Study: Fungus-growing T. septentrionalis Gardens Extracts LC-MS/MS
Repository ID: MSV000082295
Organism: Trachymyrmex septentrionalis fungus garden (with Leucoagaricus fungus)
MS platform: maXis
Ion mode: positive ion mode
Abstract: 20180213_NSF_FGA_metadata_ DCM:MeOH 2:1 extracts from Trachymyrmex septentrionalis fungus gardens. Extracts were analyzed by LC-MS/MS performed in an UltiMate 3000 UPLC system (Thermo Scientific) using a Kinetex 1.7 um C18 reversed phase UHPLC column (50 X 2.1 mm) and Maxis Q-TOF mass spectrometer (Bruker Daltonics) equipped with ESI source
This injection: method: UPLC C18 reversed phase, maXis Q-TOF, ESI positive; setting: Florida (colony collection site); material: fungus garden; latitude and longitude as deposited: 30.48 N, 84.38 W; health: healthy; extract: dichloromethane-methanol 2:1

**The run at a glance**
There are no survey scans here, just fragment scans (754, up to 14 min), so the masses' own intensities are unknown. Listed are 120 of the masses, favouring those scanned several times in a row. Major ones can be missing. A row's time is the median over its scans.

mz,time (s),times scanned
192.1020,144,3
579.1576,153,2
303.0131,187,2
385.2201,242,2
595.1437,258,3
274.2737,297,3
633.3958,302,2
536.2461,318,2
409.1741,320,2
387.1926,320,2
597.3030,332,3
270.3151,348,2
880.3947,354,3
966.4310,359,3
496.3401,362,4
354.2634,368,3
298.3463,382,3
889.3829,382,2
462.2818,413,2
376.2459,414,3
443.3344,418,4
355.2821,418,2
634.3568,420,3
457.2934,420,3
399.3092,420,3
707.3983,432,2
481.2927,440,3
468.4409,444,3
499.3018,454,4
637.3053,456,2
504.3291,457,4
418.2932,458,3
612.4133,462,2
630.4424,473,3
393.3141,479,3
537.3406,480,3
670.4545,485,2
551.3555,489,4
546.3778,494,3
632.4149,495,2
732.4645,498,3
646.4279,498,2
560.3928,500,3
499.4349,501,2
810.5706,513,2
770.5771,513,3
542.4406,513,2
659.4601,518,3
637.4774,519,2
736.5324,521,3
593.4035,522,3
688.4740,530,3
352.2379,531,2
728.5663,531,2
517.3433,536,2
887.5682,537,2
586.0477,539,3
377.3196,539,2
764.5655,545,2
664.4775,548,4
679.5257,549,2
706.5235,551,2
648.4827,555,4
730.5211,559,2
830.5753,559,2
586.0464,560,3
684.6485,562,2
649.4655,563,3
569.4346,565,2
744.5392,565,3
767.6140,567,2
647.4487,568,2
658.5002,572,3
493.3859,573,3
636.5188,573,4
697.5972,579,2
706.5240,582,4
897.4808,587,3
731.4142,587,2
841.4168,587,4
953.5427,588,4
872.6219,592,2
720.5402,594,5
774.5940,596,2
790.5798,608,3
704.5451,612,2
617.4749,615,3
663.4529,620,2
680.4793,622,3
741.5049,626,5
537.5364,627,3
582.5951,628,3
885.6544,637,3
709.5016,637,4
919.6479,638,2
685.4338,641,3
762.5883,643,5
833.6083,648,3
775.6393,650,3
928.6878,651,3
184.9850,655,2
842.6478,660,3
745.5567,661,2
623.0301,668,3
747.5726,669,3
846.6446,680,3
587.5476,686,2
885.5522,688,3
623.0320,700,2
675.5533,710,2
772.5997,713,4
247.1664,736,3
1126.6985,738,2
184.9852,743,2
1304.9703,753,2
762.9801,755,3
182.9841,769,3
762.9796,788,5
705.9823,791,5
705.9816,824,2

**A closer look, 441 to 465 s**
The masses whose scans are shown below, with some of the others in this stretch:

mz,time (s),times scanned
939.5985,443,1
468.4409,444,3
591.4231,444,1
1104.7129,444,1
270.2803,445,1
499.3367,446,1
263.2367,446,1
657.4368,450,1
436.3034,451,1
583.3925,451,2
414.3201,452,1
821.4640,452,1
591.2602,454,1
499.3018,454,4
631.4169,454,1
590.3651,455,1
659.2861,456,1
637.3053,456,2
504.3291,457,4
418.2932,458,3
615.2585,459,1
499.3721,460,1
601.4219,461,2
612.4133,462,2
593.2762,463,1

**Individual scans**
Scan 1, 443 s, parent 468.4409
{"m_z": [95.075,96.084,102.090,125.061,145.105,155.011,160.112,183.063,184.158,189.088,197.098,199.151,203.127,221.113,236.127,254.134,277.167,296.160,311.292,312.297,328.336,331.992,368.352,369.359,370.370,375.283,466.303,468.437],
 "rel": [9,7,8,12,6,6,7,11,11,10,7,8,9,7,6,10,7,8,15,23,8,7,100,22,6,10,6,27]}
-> Tentative composition C29H58NO3+. Confidence 0.81.
Fragment ions: m/z 468.437 C29H58NO3+ (precursor) | m/z 370.370 C23H48NO2+ | m/z 368.352 C23H46NO2+ | m/z 160.112 C11H14N+

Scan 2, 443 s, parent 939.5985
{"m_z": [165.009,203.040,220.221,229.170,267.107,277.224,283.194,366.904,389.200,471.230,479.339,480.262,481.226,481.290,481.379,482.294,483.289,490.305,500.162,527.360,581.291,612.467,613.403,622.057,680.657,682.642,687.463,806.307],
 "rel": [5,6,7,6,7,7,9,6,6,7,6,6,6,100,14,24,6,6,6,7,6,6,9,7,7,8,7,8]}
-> Likely formula C28H42O5 ([2M+Na]+, ion C56H84NaO10+). This ion alone may not settle the call. Confidence 0.70.
Fragment ions: m/z 581.291 C35H42NaO6+ | m/z 481.226 C28H33O7+ | m/z 479.339 C28H47O6+ | m/z 267.107 C10H19O8+

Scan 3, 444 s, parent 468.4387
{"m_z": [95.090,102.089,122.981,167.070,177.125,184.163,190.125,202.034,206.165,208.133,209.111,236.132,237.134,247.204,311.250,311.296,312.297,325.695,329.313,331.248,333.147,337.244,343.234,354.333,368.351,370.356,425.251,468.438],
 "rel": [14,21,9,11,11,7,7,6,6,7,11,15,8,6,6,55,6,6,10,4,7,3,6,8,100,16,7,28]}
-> Tentative composition C29H58NO3+. Confidence 0.59.
Fragment ions: m/z 468.438 C29H58NO3+ (precursor) | m/z 368.351 C23H46NO2+ | m/z 311.296 C20H39O2+ | m/z 247.204 C17H27O+

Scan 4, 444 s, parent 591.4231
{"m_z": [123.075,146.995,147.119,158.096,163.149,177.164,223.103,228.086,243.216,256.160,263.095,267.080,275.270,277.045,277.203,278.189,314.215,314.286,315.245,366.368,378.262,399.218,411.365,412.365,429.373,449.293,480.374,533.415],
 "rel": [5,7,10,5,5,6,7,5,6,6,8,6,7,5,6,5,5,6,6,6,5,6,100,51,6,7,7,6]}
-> Tentative composition C35H59O7+. A better scan would help confirm this. Confidence 0.80.
Fragment ions: m/z 449.293 C26H41O6+ | m/z 429.373 C29H49O2+ | m/z 411.365 C29H47O+ | m/z 277.203 C14H29O5+ | m/z 177.164 C13H21+ | m/z 163.149 C12H19+

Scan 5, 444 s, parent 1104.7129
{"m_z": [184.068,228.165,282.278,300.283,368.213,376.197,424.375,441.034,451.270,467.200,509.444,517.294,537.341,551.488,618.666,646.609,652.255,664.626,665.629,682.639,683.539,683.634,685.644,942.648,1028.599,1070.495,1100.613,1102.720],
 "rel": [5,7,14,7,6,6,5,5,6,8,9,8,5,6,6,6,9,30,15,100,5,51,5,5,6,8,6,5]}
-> Likely formula C54H106NO19P ([M+H]+, ion C54H107NO19P+). A better scan would help confirm this. Confidence 0.70.
Fragment ions: m/z 683.539 C40H76O6P+ | m/z 664.626 C42H82NO4+ | m/z 652.255 C24H47NO17P+ | m/z 451.270 C25H39O7+ | m/z 376.197 C17H30NO8+ | m/z 282.278 C18H36NO+
Structure candidates for C54H106NO19P [M+H]+, most likely first: MIPC-D (C24), CCCCCCCCCCCCCCCCCCCCCC(O)C(O)C(=O)NC(COP(=O)(O)OC1C(O)C(O)C(O)C(O)C1OC1OC(CO)C(O)C(O)C1O)C(O)C(O)CCCCCCCCCCCCCC 0.19 | other 0.81

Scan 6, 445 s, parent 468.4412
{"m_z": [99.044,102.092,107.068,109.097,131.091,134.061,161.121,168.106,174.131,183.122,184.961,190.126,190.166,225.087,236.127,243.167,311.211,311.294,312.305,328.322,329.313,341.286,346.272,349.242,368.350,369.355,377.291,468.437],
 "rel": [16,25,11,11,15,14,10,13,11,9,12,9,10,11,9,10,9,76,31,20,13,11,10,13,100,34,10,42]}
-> Tentative composition C29H58NO3+. Confidence 0.89.
Fragment ions: m/z 468.437 C29H58NO3+ (precursor) | m/z 368.350 C23H46NO2+ | m/z 328.322 C20H42NO2+ | m/z 311.294 C20H39O2+ | m/z 102.092 C5H12NO+ | m/z 99.044 C5H7O2+

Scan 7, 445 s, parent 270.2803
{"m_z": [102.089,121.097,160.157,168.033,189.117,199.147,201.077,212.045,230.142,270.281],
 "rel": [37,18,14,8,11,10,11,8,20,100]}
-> Tentative composition C17H36NO+. A better scan would help confirm this. Some main peaks are unassigned, so the spectrum may be mixed.

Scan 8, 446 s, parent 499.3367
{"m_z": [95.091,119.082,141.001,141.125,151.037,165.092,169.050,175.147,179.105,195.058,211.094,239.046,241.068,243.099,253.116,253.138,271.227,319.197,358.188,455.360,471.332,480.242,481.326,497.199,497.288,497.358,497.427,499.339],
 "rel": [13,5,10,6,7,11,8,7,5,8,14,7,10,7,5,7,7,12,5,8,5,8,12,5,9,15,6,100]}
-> Neutral losses: H2O to 481.326. Fragments with one fitting formula: 165.092 C10H13O2+.

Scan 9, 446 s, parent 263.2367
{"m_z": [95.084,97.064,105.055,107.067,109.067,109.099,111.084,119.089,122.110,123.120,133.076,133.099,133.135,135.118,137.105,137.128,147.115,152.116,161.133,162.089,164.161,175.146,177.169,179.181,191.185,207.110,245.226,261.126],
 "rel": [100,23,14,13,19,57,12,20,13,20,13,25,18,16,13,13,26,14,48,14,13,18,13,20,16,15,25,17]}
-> The ion is C18H31O+. Some main peaks are unassigned, so the spectrum may be mixed.

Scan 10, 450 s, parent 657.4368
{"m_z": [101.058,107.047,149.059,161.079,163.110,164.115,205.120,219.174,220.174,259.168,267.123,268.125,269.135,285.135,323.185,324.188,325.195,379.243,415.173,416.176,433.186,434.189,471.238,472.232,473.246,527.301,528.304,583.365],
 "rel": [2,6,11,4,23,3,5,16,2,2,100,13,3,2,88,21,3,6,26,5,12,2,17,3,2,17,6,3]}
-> Tentatively CC(C)(C)c1cc(CCC(=O)OCC(CO)(CO)COC(=O)CCc2cc(C(C)(C)C)c(O)c(C(C)(C)C)c2)cc(C(C)(C)C)c1O (C39H60O8, [M+H]+). Confidence 0.65.
Fragment ions: m/z 527.301 C31H43O7+ | m/z 471.238 C27H35O7+ | m/z 433.186 C23H29O8+ | m/z 415.173 C23H27O7+ | m/z 323.185 C18H27O5+ | m/z 267.123 C14H19O5+ | m/z 219.174 C15H23O+ | m/z 149.059 C9H9O2+
Structure candidates for C39H60O8 [M+H]+, most likely first: CC(C)(C)c1cc(CCC(=O)OCC(CO)(CO)COC(=O)CCc2cc(C(C)(C)C)c(O)c(C(C)(C)C)c2)cc(C(C)(C)C)c1O 0.65 | CC(C)(C)c1cc(CCC(=O)OCC(C)(COC(=O)CCc2cc(C(C)(C)C)c(O)c(C(C)(C)C)c2)C(O)O)cc(C(C)(C)C)c1O 0.07 | other 0.28

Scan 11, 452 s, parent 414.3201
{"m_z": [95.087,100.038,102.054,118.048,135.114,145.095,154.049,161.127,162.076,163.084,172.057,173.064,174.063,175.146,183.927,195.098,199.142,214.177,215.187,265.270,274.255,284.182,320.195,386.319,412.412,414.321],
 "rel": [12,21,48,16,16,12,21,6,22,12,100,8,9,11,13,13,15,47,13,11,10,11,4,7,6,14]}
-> Fragments with one fitting formula: 102.054 C4H8NO2+, 95.087 C7H11+.

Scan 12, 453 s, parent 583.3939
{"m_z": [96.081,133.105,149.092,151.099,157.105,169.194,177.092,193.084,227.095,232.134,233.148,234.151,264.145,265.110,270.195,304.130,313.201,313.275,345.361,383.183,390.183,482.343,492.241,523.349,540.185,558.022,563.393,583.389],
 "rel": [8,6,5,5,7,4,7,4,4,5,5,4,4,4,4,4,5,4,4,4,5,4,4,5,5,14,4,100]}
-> Fragments with one fitting formula: 169.194 C12H25+, 96.081 C6H10N+.

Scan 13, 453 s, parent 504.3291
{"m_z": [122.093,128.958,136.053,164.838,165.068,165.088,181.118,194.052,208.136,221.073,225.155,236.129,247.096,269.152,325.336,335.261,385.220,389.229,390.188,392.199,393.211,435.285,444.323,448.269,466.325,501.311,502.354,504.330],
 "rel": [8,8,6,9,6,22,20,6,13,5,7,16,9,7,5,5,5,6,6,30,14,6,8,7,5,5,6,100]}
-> The ion is C27H47NNaO6+. A better scan would help confirm this.

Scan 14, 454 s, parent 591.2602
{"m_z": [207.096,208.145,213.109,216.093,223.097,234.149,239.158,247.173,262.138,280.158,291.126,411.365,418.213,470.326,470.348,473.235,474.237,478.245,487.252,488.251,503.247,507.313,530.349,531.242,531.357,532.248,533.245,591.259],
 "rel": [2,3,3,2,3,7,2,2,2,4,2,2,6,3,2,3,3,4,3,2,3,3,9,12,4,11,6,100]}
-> Neutral losses: C2H4O2 to 531.242.

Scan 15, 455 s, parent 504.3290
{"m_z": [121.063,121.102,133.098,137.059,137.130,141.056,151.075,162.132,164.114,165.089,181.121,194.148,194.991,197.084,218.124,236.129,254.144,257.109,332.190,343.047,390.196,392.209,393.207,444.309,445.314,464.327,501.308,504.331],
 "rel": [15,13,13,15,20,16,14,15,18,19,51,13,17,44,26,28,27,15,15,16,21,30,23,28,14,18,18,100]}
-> Likely formula C27H47NO6 ([M+Na]+, ion C27H47NNaO6+). A better scan would help confirm this. Confidence 0.89.
Fragment ions: m/z 504.331 C27H47NNaO6+ (precursor) | m/z 444.309 C25H43NNaO4+ | m/z 236.129 C13H18NO3+ | m/z 197.084 C13H11NO+• | m/z 165.089 C8H14NaO2+ | m/z 151.075 C9H11O2+ | m/z 141.056 C7H9O3+ | m/z 121.102 C9H13+ | m/z 121.063 C6H10NaO+

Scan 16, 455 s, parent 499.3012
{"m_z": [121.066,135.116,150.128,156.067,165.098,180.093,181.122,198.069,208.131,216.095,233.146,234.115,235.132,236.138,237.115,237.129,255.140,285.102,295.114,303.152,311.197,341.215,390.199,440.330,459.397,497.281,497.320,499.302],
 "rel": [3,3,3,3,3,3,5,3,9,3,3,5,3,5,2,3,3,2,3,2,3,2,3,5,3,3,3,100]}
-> Fragments with one fitting formula: 150.128 C10H16N+, 121.066 C8H9O+.

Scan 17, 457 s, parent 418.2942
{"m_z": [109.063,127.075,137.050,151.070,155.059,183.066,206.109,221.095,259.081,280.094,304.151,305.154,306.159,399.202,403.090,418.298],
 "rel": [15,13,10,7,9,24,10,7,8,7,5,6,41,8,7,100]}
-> Tentative composition C25H40NO4+. A better scan would help confirm this.

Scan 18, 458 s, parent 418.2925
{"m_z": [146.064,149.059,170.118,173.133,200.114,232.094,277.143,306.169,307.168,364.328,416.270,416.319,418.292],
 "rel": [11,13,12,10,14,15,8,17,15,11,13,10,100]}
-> Tentative composition C25H40NO4+. A better scan would help confirm this.

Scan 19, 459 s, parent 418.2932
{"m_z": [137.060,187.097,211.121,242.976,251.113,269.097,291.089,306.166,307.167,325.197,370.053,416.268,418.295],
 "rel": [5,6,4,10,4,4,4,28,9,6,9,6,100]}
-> Tentative composition C25H40NO4+. A better scan would help confirm this.

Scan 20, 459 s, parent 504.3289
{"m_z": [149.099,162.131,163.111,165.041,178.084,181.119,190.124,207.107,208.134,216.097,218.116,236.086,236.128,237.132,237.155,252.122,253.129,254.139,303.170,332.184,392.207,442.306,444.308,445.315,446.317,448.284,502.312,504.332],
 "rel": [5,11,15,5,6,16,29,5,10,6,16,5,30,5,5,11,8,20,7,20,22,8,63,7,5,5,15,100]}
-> Tentative composition C27H47NNaO6+. Confidence 0.61.
Fragment ions: m/z 504.332 C27H47NNaO6+ (precursor) | m/z 444.308 C25H43NNaO4+ | m/z 442.306 C26H43NaO4+• | m/z 392.207 C19H31NNaO6+ | m/z 332.184 C17H27NNaO4+ | m/z 254.139 C13H20NO4+ | m/z 236.128 C13H18NO3+ | m/z 218.116 C11H17NNaO2+ | m/z 208.134 C12H18NO2+ | m/z 178.084 C8H13NNaO2+ | m/z 163.111 C11H15O+

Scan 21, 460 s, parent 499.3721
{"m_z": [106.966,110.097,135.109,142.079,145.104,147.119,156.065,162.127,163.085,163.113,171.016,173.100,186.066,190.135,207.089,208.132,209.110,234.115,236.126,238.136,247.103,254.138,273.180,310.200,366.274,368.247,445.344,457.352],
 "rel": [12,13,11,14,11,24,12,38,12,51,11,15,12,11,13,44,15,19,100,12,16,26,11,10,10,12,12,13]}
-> Appears at about the same time as scan 15, and together they fit one molecule, C27H47NO6, as [M+Na]+ there and [M+NH4]+ here. The ion is then C27H51N2O6+.
Fragment ions: m/z 457.352 C26H49O6+ | m/z 445.344 C27H45N2O3+ | m/z 310.200 C17H28NO4+ | m/z 273.180 C13H25N2O4+ | m/z 254.138 C13H20NO4+ | m/z 238.136 C17H18O+• | m/z 208.132 C12H18NO2+ | m/z 207.089 C11H13NO3+• | m/z 190.135 C13H18O+• | m/z 171.016 C6H5NO5+• | m/z 162.127 C11H16N+ | m/z 156.065 C7H10NO3+ | m/z 142.079 C11H10+• | m/z 110.097 C7H12N+

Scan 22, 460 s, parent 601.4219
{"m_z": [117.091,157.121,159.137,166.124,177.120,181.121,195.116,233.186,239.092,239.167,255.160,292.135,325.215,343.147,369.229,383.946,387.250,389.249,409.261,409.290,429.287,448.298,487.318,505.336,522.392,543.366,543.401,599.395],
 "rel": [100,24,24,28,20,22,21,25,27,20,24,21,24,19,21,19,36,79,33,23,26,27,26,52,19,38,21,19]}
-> Fragments with one fitting formula: 166.124 C10H16NO+.

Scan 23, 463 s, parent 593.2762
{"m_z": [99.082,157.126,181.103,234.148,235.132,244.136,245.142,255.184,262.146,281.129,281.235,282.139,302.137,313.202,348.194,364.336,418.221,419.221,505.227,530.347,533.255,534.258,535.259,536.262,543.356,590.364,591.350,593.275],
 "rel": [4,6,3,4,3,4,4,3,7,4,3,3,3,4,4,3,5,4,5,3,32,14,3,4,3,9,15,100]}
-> Neutral losses: C2H4O2 to 533.255. Fragments with one fitting formula: 99.082 C6H11O+.

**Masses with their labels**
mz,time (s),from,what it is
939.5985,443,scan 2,probably C28H42O5 [2M+Na]+
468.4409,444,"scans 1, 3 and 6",tentatively C29H58NO3+
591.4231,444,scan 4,tentatively C35H59O7+
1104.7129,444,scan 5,probably C54H106NO19P [M+H]+
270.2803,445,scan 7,tentatively C17H36NO+ (the spectrum may be mixed)
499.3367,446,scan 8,unknown
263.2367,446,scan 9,probably C18H31O+ (the spectrum may be mixed)
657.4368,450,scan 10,"tentatively CC(C)(C)c1cc(CCC(=O)OCC(CO)(CO)COC(=O)CCc2cc(C(C)(C)C)c(O)c(C(C)(C)C)c2)cc(C(C)(C)C)c1O, C39H60O8 [M+H]+, usually a lab contaminant"
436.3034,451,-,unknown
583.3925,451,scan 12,unknown
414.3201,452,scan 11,unknown
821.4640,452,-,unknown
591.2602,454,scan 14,unknown
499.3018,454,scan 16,unknown
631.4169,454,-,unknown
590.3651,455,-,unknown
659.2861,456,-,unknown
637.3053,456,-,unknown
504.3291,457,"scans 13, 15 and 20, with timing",probably [M+Na]+ of the molecule that gives 499.3721 (C27H47NO6)
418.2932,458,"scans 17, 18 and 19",tentatively C25H40NO4+
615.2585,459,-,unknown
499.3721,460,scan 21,probably C27H47NO6 [M+NH4]+
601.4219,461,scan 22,unknown
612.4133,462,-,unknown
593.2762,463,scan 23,unknown

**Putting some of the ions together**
- At 460 s, 2 masses probably come from one molecule, C27H47NO6: 499.3721 [M+NH4]+ and 504.3291 [M+Na]+.